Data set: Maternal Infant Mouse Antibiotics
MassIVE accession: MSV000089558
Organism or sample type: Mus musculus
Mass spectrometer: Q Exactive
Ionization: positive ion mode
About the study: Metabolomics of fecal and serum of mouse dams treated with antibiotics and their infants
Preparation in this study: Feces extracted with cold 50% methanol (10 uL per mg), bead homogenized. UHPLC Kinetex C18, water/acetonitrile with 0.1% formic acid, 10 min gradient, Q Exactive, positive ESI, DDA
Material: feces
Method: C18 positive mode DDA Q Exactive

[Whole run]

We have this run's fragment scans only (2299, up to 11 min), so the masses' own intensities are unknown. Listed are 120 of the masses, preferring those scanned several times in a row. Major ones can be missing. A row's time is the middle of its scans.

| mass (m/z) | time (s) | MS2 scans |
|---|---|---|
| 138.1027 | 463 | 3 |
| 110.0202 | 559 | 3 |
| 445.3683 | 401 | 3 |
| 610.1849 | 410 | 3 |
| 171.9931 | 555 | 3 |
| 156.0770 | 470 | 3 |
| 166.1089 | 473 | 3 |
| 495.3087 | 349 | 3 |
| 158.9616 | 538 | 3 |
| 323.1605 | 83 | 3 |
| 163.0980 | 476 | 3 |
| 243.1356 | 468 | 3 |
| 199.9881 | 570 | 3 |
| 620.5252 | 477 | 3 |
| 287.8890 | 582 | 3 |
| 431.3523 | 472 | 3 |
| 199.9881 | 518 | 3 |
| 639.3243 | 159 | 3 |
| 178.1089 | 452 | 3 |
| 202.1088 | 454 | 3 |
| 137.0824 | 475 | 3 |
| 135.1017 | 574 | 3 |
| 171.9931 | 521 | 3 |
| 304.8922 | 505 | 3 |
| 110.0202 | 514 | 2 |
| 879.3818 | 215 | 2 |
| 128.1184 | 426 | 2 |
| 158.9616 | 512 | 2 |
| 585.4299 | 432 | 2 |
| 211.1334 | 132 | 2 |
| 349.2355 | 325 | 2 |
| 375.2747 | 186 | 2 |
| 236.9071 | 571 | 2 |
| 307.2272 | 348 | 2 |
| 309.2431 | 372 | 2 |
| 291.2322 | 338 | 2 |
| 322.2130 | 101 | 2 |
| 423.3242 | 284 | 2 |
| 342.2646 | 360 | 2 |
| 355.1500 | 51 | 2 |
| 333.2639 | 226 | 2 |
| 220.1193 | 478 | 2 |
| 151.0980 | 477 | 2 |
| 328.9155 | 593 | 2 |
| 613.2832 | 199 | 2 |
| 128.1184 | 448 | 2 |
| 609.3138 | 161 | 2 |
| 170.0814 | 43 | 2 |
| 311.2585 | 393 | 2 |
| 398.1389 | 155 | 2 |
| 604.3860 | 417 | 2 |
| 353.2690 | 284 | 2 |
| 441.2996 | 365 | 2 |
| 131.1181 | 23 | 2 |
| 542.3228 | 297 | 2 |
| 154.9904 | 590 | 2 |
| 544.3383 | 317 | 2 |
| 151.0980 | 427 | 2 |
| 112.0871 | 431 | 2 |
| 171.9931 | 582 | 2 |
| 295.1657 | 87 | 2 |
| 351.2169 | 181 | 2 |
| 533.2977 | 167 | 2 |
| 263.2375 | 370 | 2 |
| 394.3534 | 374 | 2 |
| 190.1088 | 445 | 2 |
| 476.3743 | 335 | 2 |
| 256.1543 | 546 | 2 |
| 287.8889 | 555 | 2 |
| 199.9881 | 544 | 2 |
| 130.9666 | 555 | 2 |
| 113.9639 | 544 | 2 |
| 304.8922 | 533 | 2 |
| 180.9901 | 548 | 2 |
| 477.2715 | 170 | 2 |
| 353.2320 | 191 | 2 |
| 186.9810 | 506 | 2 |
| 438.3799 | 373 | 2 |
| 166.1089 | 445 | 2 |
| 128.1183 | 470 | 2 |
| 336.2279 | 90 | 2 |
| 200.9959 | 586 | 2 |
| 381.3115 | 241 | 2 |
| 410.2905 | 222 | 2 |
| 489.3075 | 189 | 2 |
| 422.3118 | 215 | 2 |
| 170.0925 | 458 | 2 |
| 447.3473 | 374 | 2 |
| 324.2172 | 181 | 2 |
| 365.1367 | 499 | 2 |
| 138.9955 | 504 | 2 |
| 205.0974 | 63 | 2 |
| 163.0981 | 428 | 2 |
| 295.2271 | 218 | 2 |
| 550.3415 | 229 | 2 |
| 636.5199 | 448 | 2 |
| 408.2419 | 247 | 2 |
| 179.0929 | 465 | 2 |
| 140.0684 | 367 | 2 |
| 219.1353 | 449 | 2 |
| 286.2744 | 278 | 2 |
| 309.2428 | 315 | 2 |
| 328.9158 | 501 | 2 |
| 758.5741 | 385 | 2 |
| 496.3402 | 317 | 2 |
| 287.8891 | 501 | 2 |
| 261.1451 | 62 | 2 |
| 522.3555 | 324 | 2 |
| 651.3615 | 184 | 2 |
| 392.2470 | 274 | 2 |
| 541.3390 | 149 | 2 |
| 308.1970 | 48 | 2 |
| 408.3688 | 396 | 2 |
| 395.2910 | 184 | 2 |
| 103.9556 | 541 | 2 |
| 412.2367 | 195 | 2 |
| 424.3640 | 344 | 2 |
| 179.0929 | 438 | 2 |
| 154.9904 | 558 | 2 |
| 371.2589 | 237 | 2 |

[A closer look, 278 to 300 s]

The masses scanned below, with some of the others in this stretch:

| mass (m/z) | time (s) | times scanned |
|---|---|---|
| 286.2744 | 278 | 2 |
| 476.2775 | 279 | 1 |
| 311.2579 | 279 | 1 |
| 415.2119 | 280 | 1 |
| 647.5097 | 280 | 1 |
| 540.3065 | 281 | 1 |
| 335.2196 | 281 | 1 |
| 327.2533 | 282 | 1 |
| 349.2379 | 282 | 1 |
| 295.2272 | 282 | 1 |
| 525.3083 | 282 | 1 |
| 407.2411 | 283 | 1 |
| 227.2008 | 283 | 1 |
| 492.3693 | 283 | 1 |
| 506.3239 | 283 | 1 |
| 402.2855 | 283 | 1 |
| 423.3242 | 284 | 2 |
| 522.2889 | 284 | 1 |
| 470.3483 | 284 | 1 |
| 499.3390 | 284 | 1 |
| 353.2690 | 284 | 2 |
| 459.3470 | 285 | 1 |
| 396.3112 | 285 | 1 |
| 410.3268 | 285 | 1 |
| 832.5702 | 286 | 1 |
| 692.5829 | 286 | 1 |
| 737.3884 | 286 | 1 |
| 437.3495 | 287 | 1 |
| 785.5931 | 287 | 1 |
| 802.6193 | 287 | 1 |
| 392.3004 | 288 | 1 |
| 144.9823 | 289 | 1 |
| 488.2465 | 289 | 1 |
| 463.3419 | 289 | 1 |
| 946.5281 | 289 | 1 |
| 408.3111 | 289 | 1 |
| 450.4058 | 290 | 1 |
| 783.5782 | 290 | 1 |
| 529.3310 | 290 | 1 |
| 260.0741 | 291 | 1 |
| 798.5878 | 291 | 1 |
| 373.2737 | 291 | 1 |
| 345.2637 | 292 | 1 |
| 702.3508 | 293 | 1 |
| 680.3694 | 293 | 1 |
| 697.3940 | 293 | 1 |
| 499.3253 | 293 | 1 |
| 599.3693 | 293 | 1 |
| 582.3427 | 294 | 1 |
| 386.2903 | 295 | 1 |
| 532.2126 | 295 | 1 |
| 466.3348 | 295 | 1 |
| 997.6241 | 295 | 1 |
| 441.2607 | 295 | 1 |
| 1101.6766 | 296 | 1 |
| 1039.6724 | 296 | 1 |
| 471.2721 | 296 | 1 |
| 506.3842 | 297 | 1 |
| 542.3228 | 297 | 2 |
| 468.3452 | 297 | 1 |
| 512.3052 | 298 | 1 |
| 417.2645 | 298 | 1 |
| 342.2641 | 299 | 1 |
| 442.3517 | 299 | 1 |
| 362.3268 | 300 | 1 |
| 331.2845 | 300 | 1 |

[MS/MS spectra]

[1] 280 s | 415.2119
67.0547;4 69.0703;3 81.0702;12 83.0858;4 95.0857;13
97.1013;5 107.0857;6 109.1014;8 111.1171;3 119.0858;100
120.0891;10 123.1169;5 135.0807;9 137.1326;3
Ion formula probably C24H31O6+. Confidence 0.83.
Peaks: m/z 67.0547 C5H7+ | m/z 81.0702 C6H9+ | m/z 95.0857 C7H11+ | m/z 97.1013 C7H13+ | m/z 107.0857 C8H11+ | m/z 109.1014 C8H13+ | m/z 119.0858 C9H11+ | m/z 123.1169 C9H15+ | m/z 135.0807 C9H11O+

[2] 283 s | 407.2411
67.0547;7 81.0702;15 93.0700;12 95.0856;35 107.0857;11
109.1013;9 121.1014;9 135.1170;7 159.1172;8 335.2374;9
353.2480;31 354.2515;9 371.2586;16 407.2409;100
Ion C21H36NaO6+, likely [M+Na]+ of C21H36O6; structure open. Another ion of the same compound would help confirm this. Confidence 0.93.
Peaks: m/z 67.0547 C5H7+ | m/z 81.0702 C6H9+ | m/z 93.0700 C7H9+ | m/z 95.0856 C7H11+ | m/z 107.0857 C8H11+ | m/z 109.1013 C8H13+ | m/z 135.1170 C10H15+ | m/z 159.1172 C12H15+ | m/z 407.2409 C21H36NaO6+ (precursor)

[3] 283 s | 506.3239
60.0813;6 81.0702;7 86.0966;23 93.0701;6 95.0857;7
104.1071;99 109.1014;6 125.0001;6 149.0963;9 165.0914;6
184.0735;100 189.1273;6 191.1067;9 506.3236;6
Level 3: LPC 17:2 | C25H48NO7P | [M+H]+.
Peaks: m/z 60.0813 C3H10N+ | m/z 81.0702 C6H9+ | m/z 86.0966 C5H12N+ | m/z 93.0701 C7H9+ | m/z 95.0857 C7H11+ | m/z 104.1071 C5H14NO+ | m/z 109.1014 C8H13+ | m/z 125.0001 C2H6O4P+ | m/z 149.0963 C10H13O+ | m/z 165.0914 C10H13O2+ | m/z 184.0735 C5H15NO4P+ | m/z 189.1273 C13H17O+ | m/z 191.1067 C12H15O2+ | m/z 506.3236 C25H49NO7P+ (precursor)

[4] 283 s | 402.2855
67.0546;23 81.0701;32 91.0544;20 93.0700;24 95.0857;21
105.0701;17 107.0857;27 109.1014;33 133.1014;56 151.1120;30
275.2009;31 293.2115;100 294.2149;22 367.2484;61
Elutes with scan 2, and the two masses fit one molecule, C21H36O6, as [M+Na]+ there and [M+NH4]+ here. A weak lead: MG 18:3;O2, C21H36O6, [M+NH4]+. Confidence 0.51.
Peaks: m/z 67.0546 C5H7+ | m/z 81.0701 C6H9+ | m/z 91.0544 C7H7+ | m/z 93.0700 C7H9+ | m/z 95.0857 C7H11+ | m/z 105.0701 C8H9+ | m/z 107.0857 C8H11+ | m/z 109.1014 C8H13+ | m/z 133.1014 C10H13+ | m/z 151.1120 C10H15O+ | m/z 275.2009 C18H27O2+ | m/z 293.2115 C18H29O3+ | m/z 367.2484 C21H35O5+ (H2O + NH3 lost)

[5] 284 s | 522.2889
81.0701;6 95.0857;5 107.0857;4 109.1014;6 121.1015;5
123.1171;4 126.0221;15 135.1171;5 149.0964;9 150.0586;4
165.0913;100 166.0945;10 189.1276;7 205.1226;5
The ion is C28H44NO6S+. Confidence 0.91.
Peaks: m/z 81.0701 C6H9+ | m/z 95.0857 C7H11+ | m/z 107.0857 C8H11+ | m/z 109.1014 C8H13+ | m/z 123.1171 C9H15+ | m/z 126.0221 C2H8NO3S+ | m/z 135.1171 C10H15+ | m/z 149.0964 C10H13O+ | m/z 150.0586 C5H12NO2S+ | m/z 165.0913 C10H13O2+ | m/z 189.1276 C13H17O+ | m/z 205.1226 C13H17O2+

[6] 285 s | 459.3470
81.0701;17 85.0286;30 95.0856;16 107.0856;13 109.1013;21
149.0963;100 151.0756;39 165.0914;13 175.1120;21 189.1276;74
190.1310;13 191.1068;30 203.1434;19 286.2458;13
Ion C29H47O4+, likely [M+H]+ of C29H46O4; structure open. Confidence 0.70.
Peaks: m/z 81.0701 C6H9+ | m/z 85.0286 C4H5O2+ | m/z 95.0856 C7H11+ | m/z 107.0856 C8H11+ | m/z 109.1013 C8H13+ | m/z 149.0963 C10H13O+ | m/z 151.0756 C9H11O2+ | m/z 165.0914 C10H13O2+ | m/z 175.1120 C12H15O+ | m/z 189.1276 C13H17O+ | m/z 191.1068 C12H15O2+ | m/z 203.1434 C14H19O+

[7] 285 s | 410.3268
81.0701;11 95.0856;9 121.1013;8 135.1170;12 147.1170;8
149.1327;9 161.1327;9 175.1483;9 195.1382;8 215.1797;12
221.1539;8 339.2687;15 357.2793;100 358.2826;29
C24H40O4, seen as [M+NH4]+. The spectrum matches Deoxycholic acid, CC(CCC(=O)O)C1CCC2C3CCC4CC(O)CCC4(C)C3CC(O)C12C (MSI level 2). The isomer ChenoDeoxyCholic acid (CC(CCC(=O)O)C1CCC2C3C(O)CC4CC(O)CCC4(C)C3CCC12C) fits about as well.
Peaks: m/z 81.0701 C6H9+ | m/z 95.0856 C7H11+ | m/z 135.1170 C10H15+ | m/z 147.1170 C11H15+ | m/z 149.1327 C11H17+ | m/z 161.1327 C12H17+ | m/z 175.1483 C13H19+ | m/z 195.1382 C12H19O2+ | m/z 215.1797 C16H23+ | m/z 221.1539 C14H21O2+ | m/z 339.2687 C24H35O+ | m/z 357.2793 C24H37O2+ (2 H2O + NH3 lost)

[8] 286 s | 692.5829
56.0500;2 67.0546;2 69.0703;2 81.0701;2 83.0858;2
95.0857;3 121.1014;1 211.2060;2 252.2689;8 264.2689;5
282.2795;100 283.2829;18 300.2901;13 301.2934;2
Ion formula probably C42H78NO6+. A better scan would help confirm this. Confidence 0.75.
Peaks: m/z 252.2689 C17H34N+ | m/z 264.2689 C18H34N+ | m/z 282.2795 C18H36NO+ | m/z 300.2901 C18H38NO2+

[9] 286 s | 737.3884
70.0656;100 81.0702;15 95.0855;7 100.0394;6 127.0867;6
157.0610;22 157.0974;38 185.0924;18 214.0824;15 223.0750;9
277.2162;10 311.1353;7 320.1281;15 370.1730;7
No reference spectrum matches. No confident formula. By mass alone: 157.0974 C7H13N2O2+, 157.0610 C6H9N2O3+, 127.0867 C6H11N2O+, 100.0394 C4H6NO2+, 95.0855 C7H11+, 81.0702 C6H9+, 70.0656 C4H8N+.

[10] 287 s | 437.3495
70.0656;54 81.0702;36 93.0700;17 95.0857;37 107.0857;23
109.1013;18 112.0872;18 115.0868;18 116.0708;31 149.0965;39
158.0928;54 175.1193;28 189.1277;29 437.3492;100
A weak lead: FA 18:2 amide of arginine, C24H44N4O3, [M+H]+. Confidence 0.56.
Peaks: m/z 70.0656 C4H8N+ | m/z 81.0702 C6H9+ | m/z 93.0700 C7H9+ | m/z 95.0857 C7H11+ | m/z 107.0857 C8H11+ | m/z 109.1013 C8H13+ | m/z 112.0872 C5H10N3+ | m/z 115.0868 C5H11N2O+ | m/z 116.0708 C5H10NO2+ | m/z 149.0965 C10H13O+ | m/z 158.0928 C6H12N3O2+ | m/z 175.1193 C6H15N4O2+ | m/z 189.1277 C13H17O+ | m/z 437.3492 C24H45N4O3+ (precursor)

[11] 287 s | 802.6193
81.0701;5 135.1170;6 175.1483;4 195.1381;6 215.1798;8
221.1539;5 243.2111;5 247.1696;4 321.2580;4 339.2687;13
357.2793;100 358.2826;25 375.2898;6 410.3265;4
Comes out with scan 7, and together they fit one molecule, C24H40O4, as [M+NH4]+ there and [2M+NH4]+ here. Without that clue: [2M+NH4]+ of C24H40O4; a weak lead is ChenoDeoxyCholic acid, CC(CCC(=O)O)C1CCC2C3C(O)CC4CC(O)CCC4(C)C3CCC12C or something close to it. Another ion of the same compound would help confirm this. Confidence 0.65.
Peaks: m/z 81.0701 C6H9+ | m/z 135.1170 C10H15+ | m/z 175.1483 C13H19+ | m/z 195.1381 C12H19O2+ | m/z 215.1798 C16H23+ | m/z 221.1539 C14H21O2+ | m/z 243.2111 C18H27+ | m/z 321.2580 C24H33+ | m/z 339.2687 C24H35O+ | m/z 357.2793 C24H37O2+ | m/z 375.2898 C24H39O3+ | m/z 410.3265 C24H44NO4+

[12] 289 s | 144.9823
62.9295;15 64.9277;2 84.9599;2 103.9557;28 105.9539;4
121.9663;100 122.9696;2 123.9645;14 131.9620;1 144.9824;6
Likely inorganic or metal-containing ion. Confidence 0.80.

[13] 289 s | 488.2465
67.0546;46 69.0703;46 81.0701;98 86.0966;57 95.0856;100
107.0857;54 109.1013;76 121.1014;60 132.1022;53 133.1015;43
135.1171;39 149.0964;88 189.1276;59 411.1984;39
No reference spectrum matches. Formula candidates: C27H38NO5S+ 0.73. If C27H38NO5S+: fragments: 411.1984 C25H31O3S+, 189.1276 C13H17O+, 149.0964 C10H13O+, 135.1171 C10H15+, 133.1015 C10H13+, 132.1022 C6H14NO2+, 109.1013 C8H13+, 107.0857 C8H11+, 95.0856 C7H11+, 86.0966 C5H12N+, 81.0701 C6H9+, 69.0703 C5H9+, 67.0546 C5H7+.

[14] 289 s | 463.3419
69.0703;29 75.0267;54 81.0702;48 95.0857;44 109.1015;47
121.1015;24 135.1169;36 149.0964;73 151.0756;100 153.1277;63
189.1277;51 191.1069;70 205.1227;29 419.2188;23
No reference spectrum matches. No confident formula. By mass alone: 153.1277 C10H17O+, 151.0756 C9H11O2+, 149.0964 C10H13O+, 135.1169 C10H15+, 109.1015 C8H13+, 95.0857 C7H11+, 81.0702 C6H9+, 69.0703 C5H9+.

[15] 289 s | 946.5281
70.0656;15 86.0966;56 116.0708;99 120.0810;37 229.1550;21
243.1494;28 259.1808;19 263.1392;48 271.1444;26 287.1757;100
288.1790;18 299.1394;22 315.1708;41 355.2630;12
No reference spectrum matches. No confident formula. By mass alone: 120.0810 C8H10N+, 116.0708 C5H10NO2+, 86.0966 C5H12N+, 70.0656 C4H8N+.

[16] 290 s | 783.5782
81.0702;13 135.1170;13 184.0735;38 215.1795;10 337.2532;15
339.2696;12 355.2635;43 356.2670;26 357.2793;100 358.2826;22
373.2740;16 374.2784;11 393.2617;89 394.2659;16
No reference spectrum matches. No confident formula. By mass alone: 135.1170 C10H15+, 81.0702 C6H9+.

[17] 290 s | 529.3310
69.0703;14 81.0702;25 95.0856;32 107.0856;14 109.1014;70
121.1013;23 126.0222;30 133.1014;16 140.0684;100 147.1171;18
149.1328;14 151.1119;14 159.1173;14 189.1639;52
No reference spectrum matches. No confident formula. By mass alone: 159.1173 C12H15+, 151.1119 C10H15O+, 149.1328 C11H17+, 147.1171 C11H15+, 133.1014 C10H13+, 109.1014 C8H13+, 107.0856 C8H11+, 95.0856 C7H11+, 81.0702 C6H9+, 69.0703 C5H9+.

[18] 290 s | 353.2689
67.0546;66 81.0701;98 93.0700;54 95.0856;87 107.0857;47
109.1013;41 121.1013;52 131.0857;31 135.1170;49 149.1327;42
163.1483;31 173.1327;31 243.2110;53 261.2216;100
A weak lead: MG 18:3, C21H36O4, [M+H]+. Confidence 0.57.
Peaks: m/z 67.0546 C5H7+ | m/z 81.0701 C6H9+ | m/z 93.0700 C7H9+ | m/z 95.0856 C7H11+ | m/z 107.0857 C8H11+ | m/z 109.1013 C8H13+ | m/z 131.0857 C10H11+ | m/z 135.1170 C10H15+ | m/z 149.1327 C11H17+ | m/z 163.1483 C12H19+ | m/z 173.1327 C13H17+ | m/z 243.2110 C18H27+ | m/z 261.2216 C18H29O+ (C3H8O3 lost)

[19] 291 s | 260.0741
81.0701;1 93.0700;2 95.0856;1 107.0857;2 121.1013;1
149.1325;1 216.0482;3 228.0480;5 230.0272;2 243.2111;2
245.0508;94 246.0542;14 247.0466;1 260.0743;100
Ion formula probably C14H14NO2S+. Confidence 0.53.
Peaks: m/z 228.0480 C13H10NOS+ (CH4O lost) | m/z 245.0508 C13H11NO2S+• | m/z 260.0743 C14H14NO2S+ (precursor)

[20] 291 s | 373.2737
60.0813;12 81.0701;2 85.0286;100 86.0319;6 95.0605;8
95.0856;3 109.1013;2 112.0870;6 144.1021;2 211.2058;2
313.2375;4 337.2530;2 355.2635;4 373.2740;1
The ion is C24H37O3+. May be an in-source fragment. Confidence 0.92.
Peaks: m/z 85.0286 C4H5O2+ | m/z 355.2635 C24H35O2+ (H2O lost) | m/z 373.2740 C24H37O3+ (precursor)

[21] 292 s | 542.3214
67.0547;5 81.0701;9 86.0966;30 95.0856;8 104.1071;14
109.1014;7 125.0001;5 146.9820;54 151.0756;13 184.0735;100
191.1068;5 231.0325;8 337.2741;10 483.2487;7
Ion formula probably C26H50NNaO7P+. Confidence 0.84.
Peaks: m/z 67.0547 C5H7+ | m/z 81.0701 C6H9+ | m/z 86.0966 C5H12N+ | m/z 95.0856 C7H11+ | m/z 104.1071 C5H14NO+ | m/z 109.1014 C8H13+ | m/z 146.9820 C2H5NaO4P+ | m/z 151.0756 C9H11O2+ | m/z 191.1068 C12H15O2+ | m/z 337.2741 C21H37O3+ | m/z 483.2487 C23H41NaO7P+ (C3H9N lost)

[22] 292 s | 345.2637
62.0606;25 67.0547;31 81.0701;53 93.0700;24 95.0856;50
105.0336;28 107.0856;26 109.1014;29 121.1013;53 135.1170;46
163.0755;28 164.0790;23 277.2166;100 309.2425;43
A weak lead: FA 18:1;O3 methyl ester, C19H36O5, [M+H]+. Confidence 0.51.
Peaks: m/z 67.0547 C5H7+ | m/z 81.0701 C6H9+ | m/z 93.0700 C7H9+ | m/z 95.0856 C7H11+ | m/z 105.0336 C7H5O+ | m/z 107.0856 C8H11+ | m/z 109.1014 C8H13+ | m/z 135.1170 C10H15+ | m/z 163.0755 C10H11O2+ | m/z 277.2166 C18H29O2+ | m/z 309.2425 C19H33O3+ (2 H2O lost)

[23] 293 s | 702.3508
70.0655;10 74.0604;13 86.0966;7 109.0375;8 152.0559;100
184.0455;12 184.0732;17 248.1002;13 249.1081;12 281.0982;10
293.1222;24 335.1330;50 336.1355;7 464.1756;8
Ion C33H53N5NaO8S+, likely [M+Na]+ of C33H53N5O8S; structure open. A better scan would help confirm this. Confidence 0.71.
Peaks: m/z 70.0655 C4H8N+ | m/z 74.0604 C3H8NO+ | m/z 86.0966 C5H12N+ | m/z 109.0375 C3H6N2NaO+ | m/z 152.0559 C4H10NO5+ | m/z 184.0455 C4H10NO7+ | m/z 249.1081 C9H17N2O6+ | m/z 293.1222 C11H18N4NaO4+

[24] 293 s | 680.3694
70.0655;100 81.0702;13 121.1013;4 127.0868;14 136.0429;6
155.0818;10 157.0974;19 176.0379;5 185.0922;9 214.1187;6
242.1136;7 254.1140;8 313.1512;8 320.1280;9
Appears at about the same time as scan 23, and together they fit one molecule, C33H53N5O8S, as [M+Na]+ there and [M+H]+ here. So this ion is probably C33H54N5O8S+.
Peaks: m/z 70.0655 C4H8N+ | m/z 81.0702 C6H9+ | m/z 127.0868 C6H11N2O+ | m/z 136.0429 C4H10NO2S+ | m/z 155.0818 C7H11N2O2+ | m/z 157.0974 C7H13N2O2+ | m/z 176.0379 C6H10NO3S+ | m/z 185.0922 C8H13N2O3+ | m/z 214.1187 C9H16N3O3+ | m/z 242.1136 C10H16N3O4+ | m/z 254.1140 C11H16N3O4+ | m/z 313.1512 C13H21N4O5+

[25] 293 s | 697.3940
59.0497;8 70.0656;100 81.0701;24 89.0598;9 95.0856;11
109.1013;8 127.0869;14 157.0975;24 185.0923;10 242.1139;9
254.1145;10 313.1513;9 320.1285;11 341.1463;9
Elutes with scan 23, and the two masses fit one molecule, C33H53N5O8S, as [M+Na]+ there and [M+NH4]+ here. The ion is then C33H57N6O8S+.
Peaks: m/z 59.0497 C3H7O+ | m/z 70.0656 C4H8N+ | m/z 81.0701 C6H9+ | m/z 95.0856 C7H11+ | m/z 109.1013 C8H13+ | m/z 127.0869 C6H11N2O+ | m/z 157.0975 C7H13N2O2+ | m/z 185.0923 C8H13N2O3+ | m/z 242.1139 C10H16N3O4+ | m/z 254.1145 C11H16N3O4+ | m/z 313.1513 C13H21N4O5+ | m/z 341.1463 C14H21N4O6+

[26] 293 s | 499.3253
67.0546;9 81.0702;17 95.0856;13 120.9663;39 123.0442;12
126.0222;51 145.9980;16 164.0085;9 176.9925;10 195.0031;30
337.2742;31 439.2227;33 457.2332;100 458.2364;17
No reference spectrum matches. No confident formula. By mass alone: 123.0442 C7H7O2+, 95.0856 C7H11+, 81.0702 C6H9+, 67.0546 C5H7+.

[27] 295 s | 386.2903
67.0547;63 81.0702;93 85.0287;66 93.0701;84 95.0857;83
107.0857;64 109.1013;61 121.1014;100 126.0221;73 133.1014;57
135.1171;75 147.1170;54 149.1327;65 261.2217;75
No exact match. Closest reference: MG 18:3 ([M+NH4]+ 370.2952), shifted by +15.9949 (+O). That gives C21H36O5 ([M+NH4]+). Treat the relationship as a lead only.
Peaks: m/z 81.0702 C6H9+ | m/z 93.0701 C7H9+ | m/z 95.0857 C7H11+ | m/z 107.0857 C8H11+ | m/z 109.1013 C8H13+ | m/z 133.1014 C10H13+ | m/z 135.1171 C10H15+ | m/z 147.1170 C11H15+ | m/z 149.1327 C11H17+ | m/z 261.2217 C18H29O+

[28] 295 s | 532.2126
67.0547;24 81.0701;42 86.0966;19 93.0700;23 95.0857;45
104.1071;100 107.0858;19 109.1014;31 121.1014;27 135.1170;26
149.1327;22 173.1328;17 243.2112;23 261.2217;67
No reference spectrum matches. Formula candidates: C34H30NO5+ 0.76. If C34H30NO5+: fragment formulas: 173.1328 C13H17+, 149.1327 C11H17+, 135.1170 C10H15+, 109.1014 C8H13+, 107.0858 C8H11+, 104.1071 C5H14NO+, 95.0857 C7H11+, 93.0700 C7H9+, 86.0966 C5H12N+, 81.0701 C6H9+, 67.0547 C5H7+.

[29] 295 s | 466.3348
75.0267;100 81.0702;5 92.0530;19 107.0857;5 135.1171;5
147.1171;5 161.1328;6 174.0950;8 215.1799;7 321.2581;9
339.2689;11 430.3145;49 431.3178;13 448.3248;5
Ion C27H48NO3S+, likely [M+H]+ of C27H47NO3S; structure open. Confidence 0.98.
Structure candidates for C27H47NO3S [M+H]+, most likely first: CSCCNC(=O)CCC(C)C1CCC2C3CCC4CC(O)CCC4(C)C3CC(O)C12C: 0.43 | CSCCNC(=O)CCC(C)C1CCC2C3C(O)CC4CC(O)CCC4(C)C3CCC12C: 0.19 | none of these: 0.38
Peaks: m/z 75.0267 C3H7S+ | m/z 81.0702 C6H9+ | m/z 92.0530 C3H10NS+ | m/z 107.0857 C8H11+ | m/z 135.1171 C10H15+ | m/z 147.1171 C11H15+ | m/z 161.1328 C12H17+ | m/z 174.0950 C8H16NOS+ | m/z 215.1799 C16H23+ | m/z 321.2581 C24H33+ | m/z 339.2689 C24H35O+ | m/z 430.3145 C27H44NOS+ (2 H2O lost) | m/z 448.3248 C27H46NO2S+ (H2O lost)

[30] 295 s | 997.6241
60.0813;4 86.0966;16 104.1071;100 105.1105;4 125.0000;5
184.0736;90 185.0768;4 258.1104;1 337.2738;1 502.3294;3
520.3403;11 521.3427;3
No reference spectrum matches. No confident formula. By mass alone: 104.1071 C5H14NO+, 86.0966 C5H12N+.

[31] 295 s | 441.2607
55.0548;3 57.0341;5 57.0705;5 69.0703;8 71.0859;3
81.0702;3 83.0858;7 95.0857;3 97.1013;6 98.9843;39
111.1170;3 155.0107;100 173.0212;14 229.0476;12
A weak lead: LPG O-14:1, C20H41O8P, [M+H]+. Confidence 0.64.
Peaks: m/z 57.0341 C3H5O+ | m/z 57.0705 C4H9+ | m/z 69.0703 C5H9+ | m/z 83.0858 C6H11+ | m/z 97.1013 C7H13+ | m/z 98.9843 H4O4P+ | m/z 155.0107 C3H8O5P+ | m/z 173.0212 C3H10O6P+ | m/z 229.0476 C6H14O7P+

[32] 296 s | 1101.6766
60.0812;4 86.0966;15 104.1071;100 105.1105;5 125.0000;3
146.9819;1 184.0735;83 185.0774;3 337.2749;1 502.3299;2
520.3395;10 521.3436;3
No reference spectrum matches. No confident formula. By mass alone: 104.1071 C5H14NO+, 86.0966 C5H12N+.

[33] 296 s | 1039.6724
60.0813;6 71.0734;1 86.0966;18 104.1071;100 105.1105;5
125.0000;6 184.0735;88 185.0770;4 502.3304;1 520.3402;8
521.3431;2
Ion formula probably C52H101N2O14P2+. Confidence 0.80. Class: Glycerophospholipids.
Peaks: m/z 60.0813 C3H10N+ | m/z 86.0966 C5H12N+ | m/z 104.1071 C5H14NO+ | m/z 125.0000 C2H6O4P+ | m/z 184.0735 C5H15NO4P+

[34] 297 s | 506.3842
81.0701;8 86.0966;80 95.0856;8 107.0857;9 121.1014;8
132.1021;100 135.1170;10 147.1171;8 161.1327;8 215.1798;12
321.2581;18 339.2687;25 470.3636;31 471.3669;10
Likely leucinodeoxycholic acid, CC(C)CC(NC(=O)CCC(C)C1CCC2C3CCC4CC(O)CCC4(C)C3CC(O)C12C)C(=O)O or a close isomer (C30H51NO5, [M+H]+). Confidence 0.73.
Peaks: m/z 81.0701 C6H9+ | m/z 86.0966 C5H12N+ | m/z 95.0856 C7H11+ | m/z 107.0857 C8H11+ | m/z 132.1021 C6H14NO2+ | m/z 135.1170 C10H15+ | m/z 147.1171 C11H15+ | m/z 161.1327 C12H17+ | m/z 215.1798 C16H23+ | m/z 470.3636 C30H48NO3+ (2 H2O lost)

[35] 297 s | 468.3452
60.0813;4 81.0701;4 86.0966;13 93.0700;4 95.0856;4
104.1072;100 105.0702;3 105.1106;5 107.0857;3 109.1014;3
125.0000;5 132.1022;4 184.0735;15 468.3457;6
Likely the lipid LPC O-15:0 (C23H50NO6P, [M+H]+). Confidence 0.72.
Peaks: m/z 86.0966 C5H12N+ | m/z 104.1072 C5H14NO+ | m/z 125.0000 C2H6O4P+ | m/z 184.0735 C5H15NO4P+ | m/z 468.3457 C23H51NO6P+ (precursor)

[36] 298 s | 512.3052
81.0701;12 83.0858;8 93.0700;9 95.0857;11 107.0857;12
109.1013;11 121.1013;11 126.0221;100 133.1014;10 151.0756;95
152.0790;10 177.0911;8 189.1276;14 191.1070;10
Ion C27H46NO6S+, likely [M+H]+ of C27H45NO6S; structure open. Confidence 0.78.
Structure candidates for C27H45NO6S [M+H]+, most likely first: Cc1c(O)cc2c(c1C)OC(C)(CCCC(C)CCCC(C)CCC(=O)NCCS(=O)(=O)O)CC2 (in silico): 0.09 | CC(C1CC1C(=O)NCCS(=O)(=O)O)C1CCC2C3C(O)CC4CC(O)CCC4(C)C3CCC12C: 0.03 | none of these: 0.88
Peaks: m/z 81.0701 C6H9+ | m/z 83.0858 C6H11+ | m/z 93.0700 C7H9+ | m/z 95.0857 C7H11+ | m/z 107.0857 C8H11+ | m/z 109.1013 C8H13+ | m/z 126.0221 C2H8NO3S+ | m/z 133.1014 C10H13+ | m/z 151.0756 C9H11O2+ | m/z 177.0911 C11H13O2+ | m/z 189.1276 C13H17O+ | m/z 191.1070 C12H15O2+

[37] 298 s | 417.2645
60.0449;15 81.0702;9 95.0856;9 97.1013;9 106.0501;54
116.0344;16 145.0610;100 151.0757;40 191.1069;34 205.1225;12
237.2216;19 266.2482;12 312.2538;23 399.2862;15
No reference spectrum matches. No confident formula. By mass alone: 151.0757 C9H11O2+, 145.0610 C5H9N2O3+, 116.0344 C4H6NO3+, 106.0501 C3H8NO3+, 97.1013 C7H13+, 95.0856 C7H11+, 81.0702 C6H9+, 60.0449 C2H6NO+.

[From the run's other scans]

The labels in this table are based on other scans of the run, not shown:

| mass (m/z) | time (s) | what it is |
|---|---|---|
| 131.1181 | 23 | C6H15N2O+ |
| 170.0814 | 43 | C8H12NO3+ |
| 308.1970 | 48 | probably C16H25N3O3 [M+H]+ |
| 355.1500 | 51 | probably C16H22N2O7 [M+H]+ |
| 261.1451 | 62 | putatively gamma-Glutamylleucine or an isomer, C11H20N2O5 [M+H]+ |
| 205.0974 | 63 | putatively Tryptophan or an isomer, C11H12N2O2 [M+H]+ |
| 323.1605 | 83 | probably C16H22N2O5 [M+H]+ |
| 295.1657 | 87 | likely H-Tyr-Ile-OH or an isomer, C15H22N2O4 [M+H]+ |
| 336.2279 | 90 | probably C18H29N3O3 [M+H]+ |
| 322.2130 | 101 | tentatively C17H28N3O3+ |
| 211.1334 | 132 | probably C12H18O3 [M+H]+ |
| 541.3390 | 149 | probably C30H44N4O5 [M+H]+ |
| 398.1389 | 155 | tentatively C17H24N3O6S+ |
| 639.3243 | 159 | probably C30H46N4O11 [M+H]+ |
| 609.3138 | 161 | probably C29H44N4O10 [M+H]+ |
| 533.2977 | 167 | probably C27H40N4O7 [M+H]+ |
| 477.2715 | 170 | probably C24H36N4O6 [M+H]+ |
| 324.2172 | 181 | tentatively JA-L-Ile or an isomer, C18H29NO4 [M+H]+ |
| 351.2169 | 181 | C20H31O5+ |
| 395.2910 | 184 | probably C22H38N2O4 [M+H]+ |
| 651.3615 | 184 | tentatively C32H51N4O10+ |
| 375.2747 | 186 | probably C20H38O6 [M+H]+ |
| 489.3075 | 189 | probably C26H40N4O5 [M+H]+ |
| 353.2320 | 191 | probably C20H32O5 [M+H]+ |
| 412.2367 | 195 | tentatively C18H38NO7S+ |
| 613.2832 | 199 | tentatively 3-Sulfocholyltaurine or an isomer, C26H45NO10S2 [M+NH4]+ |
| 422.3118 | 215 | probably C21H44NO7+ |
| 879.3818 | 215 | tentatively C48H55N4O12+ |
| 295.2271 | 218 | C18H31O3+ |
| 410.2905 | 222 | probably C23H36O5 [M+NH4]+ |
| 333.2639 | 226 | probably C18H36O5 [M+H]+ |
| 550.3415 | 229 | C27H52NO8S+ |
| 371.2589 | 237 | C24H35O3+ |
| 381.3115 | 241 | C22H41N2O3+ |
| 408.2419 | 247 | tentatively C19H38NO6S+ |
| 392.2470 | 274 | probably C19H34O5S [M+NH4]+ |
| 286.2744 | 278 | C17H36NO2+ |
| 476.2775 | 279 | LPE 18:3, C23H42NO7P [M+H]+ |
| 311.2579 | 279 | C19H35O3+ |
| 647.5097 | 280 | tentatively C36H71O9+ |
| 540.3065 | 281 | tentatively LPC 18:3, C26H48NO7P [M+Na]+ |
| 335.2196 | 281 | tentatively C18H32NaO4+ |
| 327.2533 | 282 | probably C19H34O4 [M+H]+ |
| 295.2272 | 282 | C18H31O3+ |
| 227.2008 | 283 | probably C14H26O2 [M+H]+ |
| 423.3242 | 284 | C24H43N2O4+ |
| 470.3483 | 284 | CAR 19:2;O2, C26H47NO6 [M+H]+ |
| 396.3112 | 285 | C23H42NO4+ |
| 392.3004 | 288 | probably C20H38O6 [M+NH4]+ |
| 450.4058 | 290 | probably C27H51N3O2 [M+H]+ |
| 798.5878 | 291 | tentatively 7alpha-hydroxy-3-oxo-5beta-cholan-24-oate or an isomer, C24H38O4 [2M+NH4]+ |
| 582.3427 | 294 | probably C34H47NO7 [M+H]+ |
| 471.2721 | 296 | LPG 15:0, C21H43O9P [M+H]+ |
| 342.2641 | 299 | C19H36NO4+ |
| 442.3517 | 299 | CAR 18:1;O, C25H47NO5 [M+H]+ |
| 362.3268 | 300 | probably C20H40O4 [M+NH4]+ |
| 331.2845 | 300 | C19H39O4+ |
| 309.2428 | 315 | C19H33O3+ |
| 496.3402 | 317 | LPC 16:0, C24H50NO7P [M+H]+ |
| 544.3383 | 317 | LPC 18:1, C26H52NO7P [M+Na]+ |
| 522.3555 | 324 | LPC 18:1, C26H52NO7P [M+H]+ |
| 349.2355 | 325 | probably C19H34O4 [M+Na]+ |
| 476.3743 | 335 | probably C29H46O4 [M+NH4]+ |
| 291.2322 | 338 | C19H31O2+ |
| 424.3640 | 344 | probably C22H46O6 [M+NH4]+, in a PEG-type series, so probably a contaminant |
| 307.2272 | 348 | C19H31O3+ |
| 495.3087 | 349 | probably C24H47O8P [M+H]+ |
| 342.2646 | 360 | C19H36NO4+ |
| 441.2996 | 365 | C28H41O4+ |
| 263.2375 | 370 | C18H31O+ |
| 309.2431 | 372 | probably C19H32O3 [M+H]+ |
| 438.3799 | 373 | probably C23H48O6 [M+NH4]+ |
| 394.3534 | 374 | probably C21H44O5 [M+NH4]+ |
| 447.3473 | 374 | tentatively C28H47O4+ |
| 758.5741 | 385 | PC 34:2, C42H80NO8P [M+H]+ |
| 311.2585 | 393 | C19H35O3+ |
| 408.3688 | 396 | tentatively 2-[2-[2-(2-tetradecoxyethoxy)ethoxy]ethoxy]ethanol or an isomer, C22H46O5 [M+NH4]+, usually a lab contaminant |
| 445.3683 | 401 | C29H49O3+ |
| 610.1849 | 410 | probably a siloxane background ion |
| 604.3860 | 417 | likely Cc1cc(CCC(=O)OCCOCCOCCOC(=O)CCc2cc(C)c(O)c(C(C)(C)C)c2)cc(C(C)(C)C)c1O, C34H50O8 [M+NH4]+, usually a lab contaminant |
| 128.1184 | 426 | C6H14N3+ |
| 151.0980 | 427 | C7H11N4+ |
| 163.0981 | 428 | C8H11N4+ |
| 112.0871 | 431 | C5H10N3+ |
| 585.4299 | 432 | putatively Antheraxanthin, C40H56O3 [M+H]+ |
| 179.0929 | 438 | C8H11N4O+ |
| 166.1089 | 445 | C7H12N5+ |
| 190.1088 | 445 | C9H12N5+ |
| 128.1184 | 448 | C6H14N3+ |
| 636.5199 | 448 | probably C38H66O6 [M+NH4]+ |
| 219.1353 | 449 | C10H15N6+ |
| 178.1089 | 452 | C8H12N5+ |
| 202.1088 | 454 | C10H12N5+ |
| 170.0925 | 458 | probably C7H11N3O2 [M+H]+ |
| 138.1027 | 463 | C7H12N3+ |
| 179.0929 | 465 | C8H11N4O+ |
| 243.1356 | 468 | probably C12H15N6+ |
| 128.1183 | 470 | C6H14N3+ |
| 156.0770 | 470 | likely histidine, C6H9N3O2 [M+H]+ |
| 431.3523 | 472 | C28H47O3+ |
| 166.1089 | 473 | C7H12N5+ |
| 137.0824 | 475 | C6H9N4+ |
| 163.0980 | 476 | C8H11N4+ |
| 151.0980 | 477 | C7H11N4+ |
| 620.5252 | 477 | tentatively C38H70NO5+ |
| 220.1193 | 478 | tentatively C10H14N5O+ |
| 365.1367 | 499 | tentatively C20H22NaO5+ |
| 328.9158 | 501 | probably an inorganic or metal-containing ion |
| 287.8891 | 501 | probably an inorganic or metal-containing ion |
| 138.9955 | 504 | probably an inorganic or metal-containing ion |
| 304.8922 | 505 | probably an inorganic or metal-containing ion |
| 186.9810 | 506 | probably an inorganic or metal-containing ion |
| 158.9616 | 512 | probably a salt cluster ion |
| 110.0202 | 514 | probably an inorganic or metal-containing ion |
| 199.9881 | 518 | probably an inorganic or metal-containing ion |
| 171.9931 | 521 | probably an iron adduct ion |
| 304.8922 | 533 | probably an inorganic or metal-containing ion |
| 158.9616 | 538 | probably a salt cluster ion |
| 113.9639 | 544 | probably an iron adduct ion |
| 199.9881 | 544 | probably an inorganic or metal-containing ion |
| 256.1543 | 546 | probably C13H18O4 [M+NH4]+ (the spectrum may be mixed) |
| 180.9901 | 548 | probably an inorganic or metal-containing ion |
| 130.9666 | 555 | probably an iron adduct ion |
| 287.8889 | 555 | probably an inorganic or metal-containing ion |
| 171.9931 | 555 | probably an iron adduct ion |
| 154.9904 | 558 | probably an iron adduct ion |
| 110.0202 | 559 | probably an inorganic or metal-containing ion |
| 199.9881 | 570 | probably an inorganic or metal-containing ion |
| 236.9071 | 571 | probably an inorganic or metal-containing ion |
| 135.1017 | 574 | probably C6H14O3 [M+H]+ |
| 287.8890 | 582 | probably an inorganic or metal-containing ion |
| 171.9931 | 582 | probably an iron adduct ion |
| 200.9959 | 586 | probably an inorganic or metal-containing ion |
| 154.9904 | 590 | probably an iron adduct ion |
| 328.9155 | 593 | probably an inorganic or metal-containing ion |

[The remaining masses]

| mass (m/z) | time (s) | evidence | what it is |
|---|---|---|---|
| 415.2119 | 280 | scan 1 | tentatively C24H31O6+ |
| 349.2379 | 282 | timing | probably [M+H-2H2O]+ of the molecule that gives 402.2855 (tentatively MG 18:3;O2) |
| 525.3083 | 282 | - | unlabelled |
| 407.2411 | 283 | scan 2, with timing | probably [M+Na]+ of the molecule that gives 402.2855 (tentatively MG 18:3;O2) |
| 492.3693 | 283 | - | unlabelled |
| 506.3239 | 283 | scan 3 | LPC 17:2, C25H48NO7P [M+H]+ |
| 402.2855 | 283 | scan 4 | tentatively MG 18:3;O2, C21H36O6 [M+NH4]+ |
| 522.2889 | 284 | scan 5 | C28H44NO6S+ |
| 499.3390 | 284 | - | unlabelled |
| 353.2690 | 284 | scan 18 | tentatively MG 18:3, C21H36O4 [M+H]+ |
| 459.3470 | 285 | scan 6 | probably C29H46O4 [M+H]+ |
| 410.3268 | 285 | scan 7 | putatively Deoxycholic acid or an isomer, C24H40O4 [M+NH4]+ |
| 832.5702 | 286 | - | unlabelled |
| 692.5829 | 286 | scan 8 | tentatively C42H78NO6+ |
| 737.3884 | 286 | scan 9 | unlabelled |
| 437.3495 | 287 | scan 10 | tentatively FA 18:2 amide of arginine, C24H44N4O3 [M+H]+ |
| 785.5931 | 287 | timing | probably [2M+H]+ of the molecule that gives 410.3268 (putatively Deoxycholic acid or an isomer) |
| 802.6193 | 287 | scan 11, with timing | tentatively ChenoDeoxyCholic acid or an isomer, C24H40O4 [2M+NH4]+, though it may just be [2M+NH4]+ of the molecule that gives 410.3268 (putatively Deoxycholic acid or an isomer) |
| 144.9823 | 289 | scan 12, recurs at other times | probably an inorganic or metal-containing ion (perhaps background, or a peak's tail) |
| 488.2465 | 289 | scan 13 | unlabelled |
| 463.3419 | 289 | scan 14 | unlabelled |
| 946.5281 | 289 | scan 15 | unlabelled |
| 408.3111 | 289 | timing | probably [M+NH4]+ of the molecule that gives 798.5878 (tentatively 7alpha-hydroxy-3-oxo-5beta-cholan-24-oate or an isomer) |
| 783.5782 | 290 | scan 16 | unlabelled |
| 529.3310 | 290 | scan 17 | unlabelled |
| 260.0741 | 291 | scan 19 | tentatively C14H14NO2S+ |
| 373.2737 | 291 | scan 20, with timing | probably [M+H-H2O]+ of the molecule that gives 798.5878 (tentatively 7alpha-hydroxy-3-oxo-5beta-cholan-24-oate or an isomer) |
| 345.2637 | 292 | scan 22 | tentatively FA 18:1;O3 methyl ester, C19H36O5 [M+H]+ |
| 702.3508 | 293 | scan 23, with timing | probably [M+Na]+ of the molecule that gives 680.3694 (C33H53N5O8S) |
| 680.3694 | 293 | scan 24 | probably C33H53N5O8S [M+H]+ |
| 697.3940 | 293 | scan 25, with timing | probably [M+NH4]+ of the molecule that gives 680.3694 (C33H53N5O8S) |
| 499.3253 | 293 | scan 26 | unlabelled |
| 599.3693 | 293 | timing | probably [M+NH4]+ of the molecule that gives 582.3427 (C34H47NO7) |
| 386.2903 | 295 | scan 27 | probably C21H36O5 [M+NH4]+ |
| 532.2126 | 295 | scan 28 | unlabelled |
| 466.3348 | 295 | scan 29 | probably C27H47NO3S [M+H]+ |
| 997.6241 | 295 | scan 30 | unlabelled |
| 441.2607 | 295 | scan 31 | tentatively LPG O-14:1, C20H41O8P [M+H]+ |
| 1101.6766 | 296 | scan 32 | unlabelled |
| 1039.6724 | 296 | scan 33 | tentatively C52H101N2O14P2+ |
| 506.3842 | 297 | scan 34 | likely leucinodeoxycholic acid or an isomer, C30H51NO5 [M+H]+ |
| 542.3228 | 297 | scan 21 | tentatively C26H50NNaO7P+ |
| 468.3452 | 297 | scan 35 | likely LPC O-15:0, C23H50NO6P [M+H]+ |
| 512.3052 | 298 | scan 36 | probably C27H45NO6S [M+H]+ |
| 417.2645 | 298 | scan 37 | unlabelled |
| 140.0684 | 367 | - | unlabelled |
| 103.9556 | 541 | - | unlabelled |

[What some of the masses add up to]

- At 283 s, 3 masses probably come from one molecule, tentatively MG 18:3;O2 (C21H36O6): 402.2855 [M+NH4]+, 407.2411 [M+Na]+ and 349.2379 [M+H-2H2O]+.
- At 285 s, 2 masses probably come from one molecule, putatively Deoxycholic acid or an isomer (C24H40O4): 410.3268 [M+NH4]+ and 785.5931 [2M+H]+.
- At 291 s, 3 masses probably come from one molecule, tentatively 7alpha-hydroxy-3-oxo-5beta-cholan-24-oate or an isomer (C24H38O4): 798.5878 [2M+NH4]+, 408.3111 [M+NH4]+ and 373.2737 [M+H-H2O]+.
- At 293 s, 3 masses probably come from one molecule, C33H53N5O8S: 680.3694 [M+H]+, 702.3508 [M+Na]+ and 697.3940 [M+NH4]+.
- At 294 s, 2 masses probably come from one molecule, C34H47NO7: 582.3427 [M+H]+ and 599.3693 [M+NH4]+.